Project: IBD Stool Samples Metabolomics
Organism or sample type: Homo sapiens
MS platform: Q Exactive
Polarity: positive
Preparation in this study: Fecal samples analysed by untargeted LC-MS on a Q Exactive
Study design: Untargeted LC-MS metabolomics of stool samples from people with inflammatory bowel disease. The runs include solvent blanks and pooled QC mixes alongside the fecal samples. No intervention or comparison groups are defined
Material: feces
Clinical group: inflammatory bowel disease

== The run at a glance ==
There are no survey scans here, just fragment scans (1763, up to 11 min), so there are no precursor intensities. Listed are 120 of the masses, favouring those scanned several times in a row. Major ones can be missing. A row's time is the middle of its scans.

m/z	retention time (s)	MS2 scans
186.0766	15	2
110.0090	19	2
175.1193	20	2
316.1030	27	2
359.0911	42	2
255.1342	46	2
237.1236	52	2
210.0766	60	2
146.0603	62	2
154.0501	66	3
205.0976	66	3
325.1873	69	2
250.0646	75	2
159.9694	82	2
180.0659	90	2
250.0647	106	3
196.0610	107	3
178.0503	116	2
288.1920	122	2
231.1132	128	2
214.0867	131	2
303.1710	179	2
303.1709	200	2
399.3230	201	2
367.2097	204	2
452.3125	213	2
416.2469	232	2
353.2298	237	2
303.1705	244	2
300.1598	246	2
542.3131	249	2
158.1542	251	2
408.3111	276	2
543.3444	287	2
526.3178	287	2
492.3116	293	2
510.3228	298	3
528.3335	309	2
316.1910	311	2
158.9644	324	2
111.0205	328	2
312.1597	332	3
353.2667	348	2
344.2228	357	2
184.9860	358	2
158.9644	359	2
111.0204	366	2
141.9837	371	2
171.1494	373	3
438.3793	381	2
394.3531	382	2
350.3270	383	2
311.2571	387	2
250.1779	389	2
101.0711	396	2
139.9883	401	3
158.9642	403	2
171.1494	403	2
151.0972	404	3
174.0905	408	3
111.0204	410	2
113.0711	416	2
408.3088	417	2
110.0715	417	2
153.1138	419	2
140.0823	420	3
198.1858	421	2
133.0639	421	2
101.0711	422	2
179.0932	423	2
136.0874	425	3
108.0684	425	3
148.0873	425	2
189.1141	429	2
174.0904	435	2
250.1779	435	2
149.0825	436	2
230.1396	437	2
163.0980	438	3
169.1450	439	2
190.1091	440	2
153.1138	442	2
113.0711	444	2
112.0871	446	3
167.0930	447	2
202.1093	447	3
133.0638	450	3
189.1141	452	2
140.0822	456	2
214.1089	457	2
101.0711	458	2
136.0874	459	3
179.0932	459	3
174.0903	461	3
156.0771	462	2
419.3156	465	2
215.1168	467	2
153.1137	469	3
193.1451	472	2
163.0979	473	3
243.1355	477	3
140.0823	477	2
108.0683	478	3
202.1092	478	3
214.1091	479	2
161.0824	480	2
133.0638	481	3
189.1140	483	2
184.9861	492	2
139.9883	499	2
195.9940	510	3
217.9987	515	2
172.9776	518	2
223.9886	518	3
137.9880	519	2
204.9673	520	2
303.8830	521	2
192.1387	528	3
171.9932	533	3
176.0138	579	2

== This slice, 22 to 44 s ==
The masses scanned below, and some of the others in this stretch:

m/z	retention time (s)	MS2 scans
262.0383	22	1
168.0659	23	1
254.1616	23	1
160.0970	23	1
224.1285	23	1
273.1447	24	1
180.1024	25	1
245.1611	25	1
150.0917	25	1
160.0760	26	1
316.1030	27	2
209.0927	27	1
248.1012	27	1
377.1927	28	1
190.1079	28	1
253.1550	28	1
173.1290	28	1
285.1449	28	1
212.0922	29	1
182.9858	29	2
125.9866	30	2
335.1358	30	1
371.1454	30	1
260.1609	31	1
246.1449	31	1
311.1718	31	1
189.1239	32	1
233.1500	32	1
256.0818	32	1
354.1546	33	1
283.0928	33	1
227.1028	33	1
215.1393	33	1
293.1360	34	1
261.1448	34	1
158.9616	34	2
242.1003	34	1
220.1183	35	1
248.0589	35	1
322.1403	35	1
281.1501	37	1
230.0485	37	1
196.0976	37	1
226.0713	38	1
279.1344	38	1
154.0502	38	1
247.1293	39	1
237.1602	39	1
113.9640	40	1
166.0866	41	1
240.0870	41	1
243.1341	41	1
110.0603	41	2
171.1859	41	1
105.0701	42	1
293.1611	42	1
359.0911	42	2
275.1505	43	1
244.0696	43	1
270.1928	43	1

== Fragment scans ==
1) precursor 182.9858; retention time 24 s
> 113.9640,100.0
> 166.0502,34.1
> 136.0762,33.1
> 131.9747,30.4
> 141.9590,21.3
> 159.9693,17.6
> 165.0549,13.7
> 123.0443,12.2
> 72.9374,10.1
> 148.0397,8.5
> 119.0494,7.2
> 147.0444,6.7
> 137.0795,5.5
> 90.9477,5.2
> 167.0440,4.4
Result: Reads as iron adduct ion (FeC5H7N2O2+). Estimated probability 0.77.

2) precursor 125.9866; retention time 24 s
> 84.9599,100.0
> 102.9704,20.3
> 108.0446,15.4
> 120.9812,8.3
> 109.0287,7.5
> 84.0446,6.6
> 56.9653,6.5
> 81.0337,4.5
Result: Reads as calcium adduct ion (CaC3H4NO2+). Estimated probability 0.65.

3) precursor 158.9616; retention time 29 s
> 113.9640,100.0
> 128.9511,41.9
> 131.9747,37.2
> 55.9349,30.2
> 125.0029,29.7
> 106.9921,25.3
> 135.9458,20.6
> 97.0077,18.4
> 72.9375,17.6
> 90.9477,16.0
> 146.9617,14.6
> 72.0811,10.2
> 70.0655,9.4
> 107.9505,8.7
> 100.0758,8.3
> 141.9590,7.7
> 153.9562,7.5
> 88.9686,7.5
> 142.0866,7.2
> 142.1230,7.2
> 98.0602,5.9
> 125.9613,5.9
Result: Reads as salt cluster ion. Estimated probability 0.80.

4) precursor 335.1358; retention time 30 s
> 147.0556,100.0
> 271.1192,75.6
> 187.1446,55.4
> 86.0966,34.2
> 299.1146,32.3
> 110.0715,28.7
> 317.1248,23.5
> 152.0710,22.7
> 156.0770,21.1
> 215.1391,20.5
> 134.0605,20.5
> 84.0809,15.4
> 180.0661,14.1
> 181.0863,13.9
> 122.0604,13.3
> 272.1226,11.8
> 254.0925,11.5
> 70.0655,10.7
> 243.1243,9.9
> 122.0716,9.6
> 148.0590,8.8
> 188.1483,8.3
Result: Best ion formula, uncertain: C15H19N4O5+. Estimated probability 0.70.
Annotated peaks:
- 70.0655 C4H8N+
- 84.0809 C5H10N+
- 86.0966 C5H12N+
- 110.0715 C5H8N3+
- 122.0604 C7H8NO+
- 122.0716 C6H8N3+
- 134.0605 C8H8NO+
- 147.0556 C8H7N2O+
- 152.0710 C8H10NO2+
- 156.0770 C6H10N3O2+
- 180.0661 C9H10NO3+
- 181.0863 C10H13O3+
- 243.1243 C13H15N4O+
- 254.0925 C14H12N3O2+
- 271.1192 C14H15N4O2+
- 299.1146 C15H15N4O3+
- 317.1248 C15H17N4O4+

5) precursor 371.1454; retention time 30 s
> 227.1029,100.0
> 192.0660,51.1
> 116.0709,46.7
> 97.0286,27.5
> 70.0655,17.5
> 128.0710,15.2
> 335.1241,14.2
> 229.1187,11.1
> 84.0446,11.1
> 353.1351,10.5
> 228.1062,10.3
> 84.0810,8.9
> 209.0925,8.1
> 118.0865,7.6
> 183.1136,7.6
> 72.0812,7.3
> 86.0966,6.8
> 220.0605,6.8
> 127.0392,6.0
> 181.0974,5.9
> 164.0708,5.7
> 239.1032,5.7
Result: Composition C16H23N2O8+; not identified further. Estimated probability 1.00. Class: Carboxylic acids and derivatives.
Annotated peaks:
- 70.0655 C4H8N+
- 72.0812 C4H10N+
- 84.0446 C4H6NO+
- 84.0810 C5H10N+
- 86.0966 C5H12N+
- 97.0286 C5H5O2+
- 116.0709 C5H10NO2+
- 118.0865 C5H12NO2+
- 127.0392 C6H7O3+
- 128.0710 C6H10NO2+
- 164.0708 C9H10NO2+
- 181.0974 C9H13N2O2+
- 183.1136 C9H15N2O2+
- 192.0660 C10H10NO3+
- 209.0925 C10H13N2O3+
- 220.0605 C11H10NO4+
- 227.1029 C10H15N2O4+
- 229.1187 C10H17N2O4+
- 239.1032 C11H15N2O4+
- 335.1241 C16H19N2O6+
- 353.1351 C16H21N2O7+

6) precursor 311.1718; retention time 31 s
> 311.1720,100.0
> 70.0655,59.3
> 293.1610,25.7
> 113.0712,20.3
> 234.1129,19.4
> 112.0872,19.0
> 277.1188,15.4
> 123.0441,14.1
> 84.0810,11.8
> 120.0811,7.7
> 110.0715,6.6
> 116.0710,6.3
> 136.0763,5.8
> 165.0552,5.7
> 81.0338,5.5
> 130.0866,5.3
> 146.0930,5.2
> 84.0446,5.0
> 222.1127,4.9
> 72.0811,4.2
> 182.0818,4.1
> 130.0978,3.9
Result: Composition C14H23N4O4+; not identified further. Estimated probability 0.98.
Annotated peaks:
- 70.0655 C4H8N+
- 72.0811 C4H10N+
- 81.0338 C5H5O+
- 84.0446 C4H6NO+
- 84.0810 C5H10N+
- 110.0715 C5H8N3+
- 112.0872 C5H10N3+
- 113.0712 C5H9N2O+
- 116.0710 C5H10NO2+
- 120.0811 C8H10N+
- 123.0441 C7H7O2+
- 130.0866 C6H12NO2+
- 130.0978 C5H12N3O+
- 136.0763 C8H10NO+
- 146.0930 C5H12N3O2+
- 165.0552 C9H9O3+
- 182.0818 C9H12NO3+
- 222.1127 C12H16NO3+
- 234.1129 C13H16NO3+
- 293.1610 C14H21N4O3+
- 311.1720 C14H23N4O4+ (precursor)

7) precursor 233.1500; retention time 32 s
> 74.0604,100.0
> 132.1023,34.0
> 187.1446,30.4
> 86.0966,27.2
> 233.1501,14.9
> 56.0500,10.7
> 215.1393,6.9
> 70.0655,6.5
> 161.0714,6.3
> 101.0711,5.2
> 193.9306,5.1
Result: Ion C10H21N2O4+, likely [M+H]+ of C10H20N2O4; structure open. Estimated probability 0.97. Class: Carboxylic acids and derivatives.
Annotated peaks:
- 56.0500 C3H6N+
- 70.0655 C4H8N+
- 74.0604 C3H8NO+
- 86.0966 C5H12N+
- 101.0711 C4H9N2O+
- 132.1023 C6H14NO2+
- 187.1446 C9H19N2O2+
- 215.1393 C10H19N2O3+
- 233.1501 C10H21N2O4+ (precursor)

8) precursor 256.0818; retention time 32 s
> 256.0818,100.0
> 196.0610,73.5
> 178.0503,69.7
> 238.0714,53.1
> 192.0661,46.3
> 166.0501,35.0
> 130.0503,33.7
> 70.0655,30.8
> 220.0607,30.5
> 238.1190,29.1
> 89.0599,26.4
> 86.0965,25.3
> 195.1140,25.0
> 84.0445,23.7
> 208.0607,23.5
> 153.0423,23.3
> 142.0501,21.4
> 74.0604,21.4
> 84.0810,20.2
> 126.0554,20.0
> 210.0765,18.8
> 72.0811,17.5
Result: Ion C11H14NO6+, likely [M+H]+ of C11H13NO6; structure open. Estimated probability 0.91.
Annotated peaks:
- 70.0655 C4H8N+
- 72.0811 C4H10N+
- 74.0604 C3H8NO+
- 84.0445 C4H6NO+
- 84.0810 C5H10N+
- 89.0599 C4H9O2+
- 126.0554 C6H8NO2+
- 130.0503 C5H8NO3+
- 142.0501 C6H8NO3+
- 153.0423 C7H7NO3+•
- 166.0501 C8H8NO3+
- 178.0503 C9H8NO3+
- 192.0661 C10H10NO3+
- 196.0610 C9H10NO4+
- 208.0607 C10H10NO4+
- 210.0765 C10H12NO4+
- 220.0607 C11H10NO4+
- 238.0714 C11H12NO5+
- 256.0818 C11H14NO6+ (precursor)

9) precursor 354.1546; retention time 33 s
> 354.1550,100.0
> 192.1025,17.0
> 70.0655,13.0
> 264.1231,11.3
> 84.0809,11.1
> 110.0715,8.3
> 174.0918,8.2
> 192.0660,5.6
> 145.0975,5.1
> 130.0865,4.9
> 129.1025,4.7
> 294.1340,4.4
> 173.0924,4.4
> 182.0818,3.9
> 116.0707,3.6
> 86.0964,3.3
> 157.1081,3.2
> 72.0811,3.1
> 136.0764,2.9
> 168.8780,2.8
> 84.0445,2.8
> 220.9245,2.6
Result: Precursor loses C2H4O2 to 294.1340, C6H10O5 to 192.1025, C6H12O6 to 174.0918. Small ions: 173.0924 C7H13N2O3+, 145.0975 C6H13N2O2+, 136.0764 C8H10NO+, 130.0865 C6H12NO2+, 129.1025 C6H13N2O+, 116.0707 C5H10NO2+, 110.0715 C5H8N3+, 86.0964 C5H12N+, 84.0809 C5H10N+, 84.0445 C4H6NO+, 72.0811 C4H10N+, 70.0655 C4H8N+. Commonly read as 136.0764 (tyrosine immonium), 110.0715 (histidine immonium), 86.0964 (leucine or isoleucine immonium), though other structures fit.

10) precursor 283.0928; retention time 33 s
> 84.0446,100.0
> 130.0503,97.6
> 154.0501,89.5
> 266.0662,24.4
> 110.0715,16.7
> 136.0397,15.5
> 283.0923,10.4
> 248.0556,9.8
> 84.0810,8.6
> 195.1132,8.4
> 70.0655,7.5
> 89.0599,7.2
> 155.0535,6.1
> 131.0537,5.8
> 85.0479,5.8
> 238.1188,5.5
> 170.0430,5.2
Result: Ion C12H15N2O6+, likely [M+H]+ of C12H14N2O6; structure open. Estimated probability 0.97. Class: Carboxylic acids and derivatives.
Candidates for C12H14N2O6 [M+H]+, with the chance of each:
- 0.08 NC(CCC(=O)Nc1ccc(O)c(C(=O)O)c1)C(=O)O
- 0.06 NC(CCC(=O)Nc1cc(C(=O)O)ccc1O)C(=O)O (in silico)
- 0.86 not listed
Annotated peaks:
- 70.0655 C4H8N+
- 84.0446 C4H6NO+
- 84.0810 C5H10N+
- 89.0599 C4H9O2+
- 130.0503 C5H8NO3+
- 136.0397 C7H6NO2+
- 154.0501 C7H8NO3+
- 195.1132 C10H15N2O2+
- 248.0556 C12H10NO5+
- 266.0662 C12H12NO6+
- 283.0923 C12H15N2O6+ (precursor)

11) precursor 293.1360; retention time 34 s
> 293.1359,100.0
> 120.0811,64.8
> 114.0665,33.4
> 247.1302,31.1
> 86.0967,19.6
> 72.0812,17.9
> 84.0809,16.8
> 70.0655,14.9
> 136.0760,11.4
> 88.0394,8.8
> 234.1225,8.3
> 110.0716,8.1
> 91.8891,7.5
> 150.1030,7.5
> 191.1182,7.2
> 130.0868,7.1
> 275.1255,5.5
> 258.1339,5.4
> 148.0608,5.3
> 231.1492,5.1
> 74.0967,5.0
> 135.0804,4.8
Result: C12H17N6O3+ fits the precursor's mass; [M+H]+ of C12H16N6O3. Structure not assigned.
Annotated peaks:
- 70.0655 C4H8N+
- 72.0812 C4H10N+
- 74.0967 C4H12N+
- 84.0809 C5H10N+
- 86.0967 C5H12N+
- 88.0394 C3H6NO2+
- 110.0716 C5H8N3+
- 114.0665 C4H8N3O+
- 120.0811 C8H10N+
- 130.0868 C6H12NO2+
- 136.0760 C8H10NO+
- 150.1030 C8H12N3+
- 234.1225 C10H14N6O+•
- 247.1302 C11H15N6O+
- 275.1255 C12H15N6O2+
- 293.1359 C12H17N6O3+ (precursor)

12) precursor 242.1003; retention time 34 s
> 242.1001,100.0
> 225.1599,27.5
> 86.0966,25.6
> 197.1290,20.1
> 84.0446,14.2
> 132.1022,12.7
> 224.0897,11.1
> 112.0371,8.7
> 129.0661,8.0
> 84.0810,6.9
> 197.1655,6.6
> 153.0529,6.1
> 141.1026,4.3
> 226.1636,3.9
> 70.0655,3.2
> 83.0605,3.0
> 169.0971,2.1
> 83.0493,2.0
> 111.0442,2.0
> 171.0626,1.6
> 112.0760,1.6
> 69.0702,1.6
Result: Composition C9H17NNaO5+; not identified further. Estimated probability 1.00.
Annotated peaks:
- 69.0702 C5H9+
- 70.0655 C4H8N+
- 83.0493 C5H7O+
- 84.0446 C4H6NO+
- 84.0810 C5H10N+
- 86.0966 C5H12N+
- 111.0442 C6H7O2+
- 112.0371 C3H7NNaO2+
- 112.0760 C6H10NO+
- 132.1022 C6H14NO2+
- 153.0529 C6H10NaO3+
- 171.0626 C6H12NaO4+
- 224.0897 C9H15NNaO4+
- 242.1001 C9H17NNaO5+ (precursor)

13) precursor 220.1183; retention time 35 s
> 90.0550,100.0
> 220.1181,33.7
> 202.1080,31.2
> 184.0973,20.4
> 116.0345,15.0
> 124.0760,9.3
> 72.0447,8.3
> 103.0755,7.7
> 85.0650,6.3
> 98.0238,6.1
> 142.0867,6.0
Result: Putatively pantothenic acid (C9H17NO5, [M+H]+): CC(C)(CO)C(O)C(=O)NCCC(=O)O. (Organic oxygen compounds / Organooxygen compounds).
Annotated peaks:
- 72.0447 C3H6NO+
- 85.0650 C5H9O+
- 90.0550 C3H8NO2+
- 98.0238 C4H4NO2+
- 103.0755 C5H11O2+
- 116.0345 C4H6NO3+
- 124.0760 C7H10NO+
- 142.0867 C7H12NO2+
- 184.0973 C9H14NO3+
- 202.1080 C9H16NO4+
- 220.1181 C9H18NO5+ (precursor)

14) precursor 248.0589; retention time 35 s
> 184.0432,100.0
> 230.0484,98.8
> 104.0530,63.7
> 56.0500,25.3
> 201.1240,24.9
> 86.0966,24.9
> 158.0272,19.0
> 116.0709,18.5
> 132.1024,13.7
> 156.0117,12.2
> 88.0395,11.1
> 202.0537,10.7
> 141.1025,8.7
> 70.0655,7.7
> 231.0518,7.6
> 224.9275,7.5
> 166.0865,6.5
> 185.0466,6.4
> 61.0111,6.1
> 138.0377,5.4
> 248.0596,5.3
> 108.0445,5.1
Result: Ion C9H14NO5S+, likely [M+H]+ of C9H13NO5S; structure open. Estimated probability 0.91. Class: Carboxylic acids and derivatives.
Candidates for C9H13NO5S [M+H]+, with the chance of each:
- 0.33 CSCCC(NC(=O)C=CC(=O)O)C(=O)O
- 0.04 C=C(C(=O)O)C(=O)NC(CCSC)C(=O)O (in silico)
- 0.63 not listed
Annotated peaks:
- 56.0500 C3H6N+
- 61.0111 C2H5S+
- 70.0655 C4H8N+
- 86.0966 C5H12N+
- 88.0395 C3H6NO2+
- 104.0530 C4H10NS+
- 108.0445 C6H6NO+
- 116.0709 C5H10NO2+
- 132.1024 C6H14NO2+
- 138.0377 C7H8NS+
- 156.0117 C6H6NO2S+
- 158.0272 C6H8NO2S+
- 166.0865 C9H12NO2+
- 184.0432 C8H10NO2S+
- 202.0537 C8H12NO3S+
- 230.0484 C9H12NO4S+
- 248.0596 C9H14NO5S+ (precursor)

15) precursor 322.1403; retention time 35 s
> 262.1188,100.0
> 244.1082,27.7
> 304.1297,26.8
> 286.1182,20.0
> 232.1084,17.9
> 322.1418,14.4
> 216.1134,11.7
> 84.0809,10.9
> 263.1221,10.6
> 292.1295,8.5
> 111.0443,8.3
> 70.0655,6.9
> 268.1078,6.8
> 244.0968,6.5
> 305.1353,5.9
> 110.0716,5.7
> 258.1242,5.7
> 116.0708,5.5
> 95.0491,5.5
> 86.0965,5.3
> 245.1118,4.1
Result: Ion C15H20N3O5+, likely [M+H]+ of C15H19N3O5; structure open. Estimated probability 0.93.
Annotated peaks:
- 70.0655 C4H8N+
- 84.0809 C5H10N+
- 86.0965 C5H12N+
- 95.0491 C6H7O+
- 110.0716 C5H8N3+
- 111.0443 C6H7O2+
- 116.0708 C5H10NO2+
- 216.1134 C12H14N3O+
- 232.1084 C12H14N3O2+
- 244.0968 C14H14NO3+
- 244.1082 C13H14N3O2+
- 258.1242 C14H16N3O2+
- 262.1188 C13H16N3O3+
- 268.1078 C15H14N3O2+
- 292.1295 C14H18N3O4+
- 304.1297 C15H18N3O4+
- 322.1418 C15H20N3O5+ (precursor)

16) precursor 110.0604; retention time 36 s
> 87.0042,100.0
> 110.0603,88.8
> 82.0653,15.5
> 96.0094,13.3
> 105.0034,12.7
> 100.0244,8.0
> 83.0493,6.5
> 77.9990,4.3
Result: Best ion formula, uncertain: C6H8NO+. A better scan would help confirm this. Much of the strong signal is not assigned to this ion.

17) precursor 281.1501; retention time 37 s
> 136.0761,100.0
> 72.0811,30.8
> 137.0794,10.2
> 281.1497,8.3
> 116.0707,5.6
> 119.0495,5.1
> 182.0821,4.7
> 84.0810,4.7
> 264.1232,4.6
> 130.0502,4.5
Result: [M+H]+ of C14H20N2O4; a weak lead is Val-Tyr, CC(C)C(N)C(=O)NC(Cc1ccc(O)cc1)C(=O)O or something close to it. Estimated probability 0.68. Class: Carboxylic acids and derivatives.
Candidates for C14H20N2O4 [M+H]+, with the chance of each:
- 0.22 Val-Tyr, CC(C)C(N)C(=O)NC(Cc1ccc(O)cc1)C(=O)O
- 0.05 Tyrosyl-Valine, CC(C)C(NC(=O)C(N)Cc1ccc(O)cc1)C(=O)O
- 0.73 not listed
Annotated peaks:
- 72.0811 C4H10N+
- 84.0810 C5H10N+
- 116.0707 C5H10NO2+
- 119.0495 C8H7O+
- 130.0502 C5H8NO3+
- 136.0761 C8H10NO+
- 182.0821 C9H12NO3+
- 264.1232 C14H18NO4+
- 281.1497 C14H21N2O4+ (precursor)

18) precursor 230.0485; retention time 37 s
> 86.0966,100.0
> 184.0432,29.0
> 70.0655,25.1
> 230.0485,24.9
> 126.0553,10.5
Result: Elutes with scan 14, and the two masses fit one molecule, C9H13NO5S, as [M+H]+ there and [M+H-H2O]+ here. So this ion is probably C9H12NO4S+.

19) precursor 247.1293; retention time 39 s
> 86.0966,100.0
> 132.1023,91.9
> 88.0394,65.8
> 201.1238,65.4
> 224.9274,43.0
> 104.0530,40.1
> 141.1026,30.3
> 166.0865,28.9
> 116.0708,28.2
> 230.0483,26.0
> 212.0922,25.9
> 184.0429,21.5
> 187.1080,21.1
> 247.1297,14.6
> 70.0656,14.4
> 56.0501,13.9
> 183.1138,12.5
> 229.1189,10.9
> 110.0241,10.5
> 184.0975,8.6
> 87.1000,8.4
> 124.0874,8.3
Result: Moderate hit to aspartylleucine, CC(C)CC(NC(=O)C(N)CC(=O)O)C(=O)O; C10H18N2O5 as [M+H]+. The formula is firmer than the structure. Belongs to Organic acids and derivatives > Carboxylic acids and derivatives.
Annotated peaks:
- 56.0501 C3H6N+
- 70.0656 C4H8N+
- 86.0966 C5H12N+
- 88.0394 C3H6NO2+
- 110.0241 C5H4NO2+
- 116.0708 C5H10NO2+
- 132.1023 C6H14NO2+
- 141.1026 C7H13N2O+
- 166.0865 C9H12NO2+
- 183.1138 C9H15N2O2+
- 184.0975 C9H14NO3+
- 187.1080 C8H15N2O3+
- 201.1238 C9H17N2O3+
- 212.0922 C10H14NO4+
- 229.1189 C10H17N2O4+
- 247.1297 C10H19N2O5+ (precursor)

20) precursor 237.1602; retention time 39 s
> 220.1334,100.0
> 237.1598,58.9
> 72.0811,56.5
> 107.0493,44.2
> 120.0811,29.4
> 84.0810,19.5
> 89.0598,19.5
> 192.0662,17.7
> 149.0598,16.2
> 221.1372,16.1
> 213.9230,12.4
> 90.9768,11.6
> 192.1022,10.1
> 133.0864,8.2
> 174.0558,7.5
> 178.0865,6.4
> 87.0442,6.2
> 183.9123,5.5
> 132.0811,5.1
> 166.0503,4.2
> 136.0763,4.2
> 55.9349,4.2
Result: [M+H]+ of C13H20N2O2; best candidate, uncertain: N-(4-aminobutyl)-3-(4-hydroxyphenyl)propanimidic acid, NCCCCNC(=O)CCc1ccc(O)cc1. Estimated probability 0.60.
Candidates for C13H20N2O2 [M+H]+, with the chance of each:
- 0.60 N-(4-aminobutyl)-3-(4-hydroxyphenyl)propanimidic acid, NCCCCNC(=O)CCc1ccc(O)cc1
- 0.05 N-(4-aminobutyl)-3-(2-hydroxyphenyl)propanamide, NCCCCNC(=O)CCc1ccccc1O
- 0.35 not listed
Annotated peaks:
- 72.0811 C4H10N+
- 84.0810 C5H10N+
- 87.0442 C4H7O2+
- 107.0493 C7H7O+
- 120.0811 C8H10N+
- 132.0811 C9H10N+
- 136.0763 C8H10NO+
- 149.0598 C9H9O2+
- 178.0865 C10H12NO2+
- 192.1022 C11H14NO2+
- 220.1334 C13H18NO2+
- 237.1598 C13H21N2O2+ (precursor)

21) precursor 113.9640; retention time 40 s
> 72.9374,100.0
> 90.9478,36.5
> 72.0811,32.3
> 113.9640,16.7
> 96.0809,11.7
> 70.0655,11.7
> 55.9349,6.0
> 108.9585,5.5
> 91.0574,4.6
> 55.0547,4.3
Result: Reads as iron adduct ion (FeC2H4NO+). A better scan would help confirm this. Estimated probability 0.95.

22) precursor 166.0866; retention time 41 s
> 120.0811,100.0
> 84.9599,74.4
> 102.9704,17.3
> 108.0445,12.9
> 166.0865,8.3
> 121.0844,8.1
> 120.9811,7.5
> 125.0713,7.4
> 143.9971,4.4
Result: Likely Phenylalanine, NC(Cc1ccccc1)C(=O)O (C9H11NO2, [M+H]+). Estimated probability 0.82.
Candidates for C9H11NO2 [M+H]+, with the chance of each:
- 0.82 Phenylalanine, NC(Cc1ccccc1)C(=O)O
- 0.18 not listed
Annotated peaks:
- 108.0445 C6H6NO+
- 120.0811 C8H10N+ phenylalanine immonium
- 166.0865 C9H12NO2+ (precursor)

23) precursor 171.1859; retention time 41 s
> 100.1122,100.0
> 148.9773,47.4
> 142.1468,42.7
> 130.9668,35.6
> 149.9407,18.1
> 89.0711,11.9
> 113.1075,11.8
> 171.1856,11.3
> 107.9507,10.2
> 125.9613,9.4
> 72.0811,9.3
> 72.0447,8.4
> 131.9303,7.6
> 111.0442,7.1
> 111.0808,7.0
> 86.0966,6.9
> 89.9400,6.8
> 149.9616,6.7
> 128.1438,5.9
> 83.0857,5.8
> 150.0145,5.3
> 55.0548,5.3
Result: Ion C10H23N2+, likely [M+H]+ of C10H22N2; structure open. Estimated probability 0.86.
Candidates for C10H22N2 [M+H]+, with the chance of each:
- 0.17 N,N,N',N'-tetraethylethene-1,2-diamine, CCN(C=CN(CC)CC)CC
- 0.83 not listed
Annotated peaks:
- 55.0548 C4H7+
- 72.0811 C4H10N+
- 83.0857 C6H11+
- 86.0966 C5H12N+
- 100.1122 C6H14N+
- 113.1075 C6H13N2+
- 128.1438 C8H18N+
- 171.1856 C10H23N2+ (precursor)

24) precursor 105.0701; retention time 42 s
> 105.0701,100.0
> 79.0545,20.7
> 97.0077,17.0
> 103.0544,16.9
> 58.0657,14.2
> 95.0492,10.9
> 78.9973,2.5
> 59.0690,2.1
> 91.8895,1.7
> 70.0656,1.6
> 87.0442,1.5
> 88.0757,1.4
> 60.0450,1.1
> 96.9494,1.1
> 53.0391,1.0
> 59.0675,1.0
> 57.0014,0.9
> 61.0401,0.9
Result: Composition C8H9+; not identified further.

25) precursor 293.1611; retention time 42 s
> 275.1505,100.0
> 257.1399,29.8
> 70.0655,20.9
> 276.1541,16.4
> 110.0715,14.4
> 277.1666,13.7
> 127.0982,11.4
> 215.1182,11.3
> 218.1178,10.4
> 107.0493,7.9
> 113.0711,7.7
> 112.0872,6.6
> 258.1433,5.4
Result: Composition C14H21N4O3+; not identified further. This ion alone may not settle the call. Estimated probability 0.93.
Annotated peaks:
- 70.0655 C4H8N+
- 107.0493 C7H7O+
- 110.0715 C5H8N3+
- 112.0872 C5H10N3+
- 113.0711 C5H9N2O+
- 127.0982 C5H11N4+
- 215.1182 C13H15N2O+
- 218.1178 C13H16NO2+
- 257.1399 C14H17N4O+
- 275.1505 C14H19N4O2+

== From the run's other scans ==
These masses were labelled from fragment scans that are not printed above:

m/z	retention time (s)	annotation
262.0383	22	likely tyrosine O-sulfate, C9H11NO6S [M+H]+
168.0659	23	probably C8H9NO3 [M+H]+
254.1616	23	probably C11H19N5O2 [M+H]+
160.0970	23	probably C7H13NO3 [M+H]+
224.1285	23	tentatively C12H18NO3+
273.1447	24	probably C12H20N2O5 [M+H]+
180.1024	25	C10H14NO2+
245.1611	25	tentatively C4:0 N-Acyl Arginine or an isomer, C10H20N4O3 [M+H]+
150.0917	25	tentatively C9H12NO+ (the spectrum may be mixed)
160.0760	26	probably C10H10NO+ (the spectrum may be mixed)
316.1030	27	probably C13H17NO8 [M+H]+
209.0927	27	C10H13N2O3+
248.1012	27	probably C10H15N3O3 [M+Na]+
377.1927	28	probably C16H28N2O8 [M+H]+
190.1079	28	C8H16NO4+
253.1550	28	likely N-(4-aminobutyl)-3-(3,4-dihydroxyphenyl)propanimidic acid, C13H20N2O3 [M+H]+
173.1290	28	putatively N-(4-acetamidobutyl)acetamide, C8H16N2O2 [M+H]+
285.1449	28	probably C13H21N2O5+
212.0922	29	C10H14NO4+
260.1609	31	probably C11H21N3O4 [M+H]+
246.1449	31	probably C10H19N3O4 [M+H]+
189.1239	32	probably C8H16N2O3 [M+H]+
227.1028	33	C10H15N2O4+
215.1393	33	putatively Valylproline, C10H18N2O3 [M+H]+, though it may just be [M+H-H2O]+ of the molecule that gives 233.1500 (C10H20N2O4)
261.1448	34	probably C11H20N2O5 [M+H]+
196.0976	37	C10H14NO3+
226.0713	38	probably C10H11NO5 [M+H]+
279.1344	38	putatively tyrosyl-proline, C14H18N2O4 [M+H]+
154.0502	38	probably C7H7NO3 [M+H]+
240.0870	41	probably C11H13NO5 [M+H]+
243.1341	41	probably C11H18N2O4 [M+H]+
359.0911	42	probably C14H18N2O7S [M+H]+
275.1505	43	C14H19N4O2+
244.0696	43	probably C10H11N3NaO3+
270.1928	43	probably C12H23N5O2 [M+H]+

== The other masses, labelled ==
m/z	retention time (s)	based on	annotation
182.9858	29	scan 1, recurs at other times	probably an iron adduct ion (perhaps background, or a peak's tail)
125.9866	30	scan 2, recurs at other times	probably a calcium adduct ion (perhaps background, or a peak's tail)
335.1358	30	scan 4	tentatively C15H19N4O5+
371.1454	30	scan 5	C16H23N2O8+
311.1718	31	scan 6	C14H23N4O4+
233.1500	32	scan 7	probably C10H20N2O4 [M+H]+
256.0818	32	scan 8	probably C11H13NO6 [M+H]+
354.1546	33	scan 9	not assigned
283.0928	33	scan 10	probably C12H14N2O6 [M+H]+
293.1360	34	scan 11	probably C12H16N6O3 [M+H]+
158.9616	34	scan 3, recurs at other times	probably a salt cluster ion (perhaps background, or a peak's tail)
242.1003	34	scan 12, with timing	probably [M+Na]+ of the molecule that gives 220.1183 (putatively pantothenic acid)
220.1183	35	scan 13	putatively pantothenic acid, C9H17NO5 [M+H]+
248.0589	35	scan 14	probably C9H13NO5S [M+H]+
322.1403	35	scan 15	probably C15H19N3O5 [M+H]+
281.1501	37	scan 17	tentatively Val-Tyr or an isomer, C14H20N2O4 [M+H]+
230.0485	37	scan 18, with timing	probably [M+H-H2O]+ of the molecule that gives 248.0589 (C9H13NO5S)
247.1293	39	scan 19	tentatively aspartylleucine or an isomer, C10H18N2O5 [M+H]+
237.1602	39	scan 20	tentatively N-(4-aminobutyl)-3-(4-hydroxyphenyl)propanimidic acid, C13H20N2O2 [M+H]+
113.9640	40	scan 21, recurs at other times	probably an iron adduct ion (perhaps background, or a peak's tail)
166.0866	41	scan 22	likely Phenylalanine, C9H11NO2 [M+H]+
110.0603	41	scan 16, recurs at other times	tentatively C6H8NO+ (the spectrum may be mixed) (perhaps background, or a peak's tail)
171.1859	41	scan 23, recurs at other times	probably C10H22N2 [M+H]+ (perhaps background, or a peak's tail)
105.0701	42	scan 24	probably C8H9+
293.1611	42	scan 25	probably C14H21N4O3+

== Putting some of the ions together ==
- At 35 s, 2 masses probably come from one molecule, putatively pantothenic acid (C9H17NO5): 220.1183 [M+H]+ and 242.1003 [M+Na]+.
- At 35 s, 2 masses probably come from one molecule, C9H13NO5S: 248.0589 [M+H]+ and 230.0485 [M+H-H2O]+.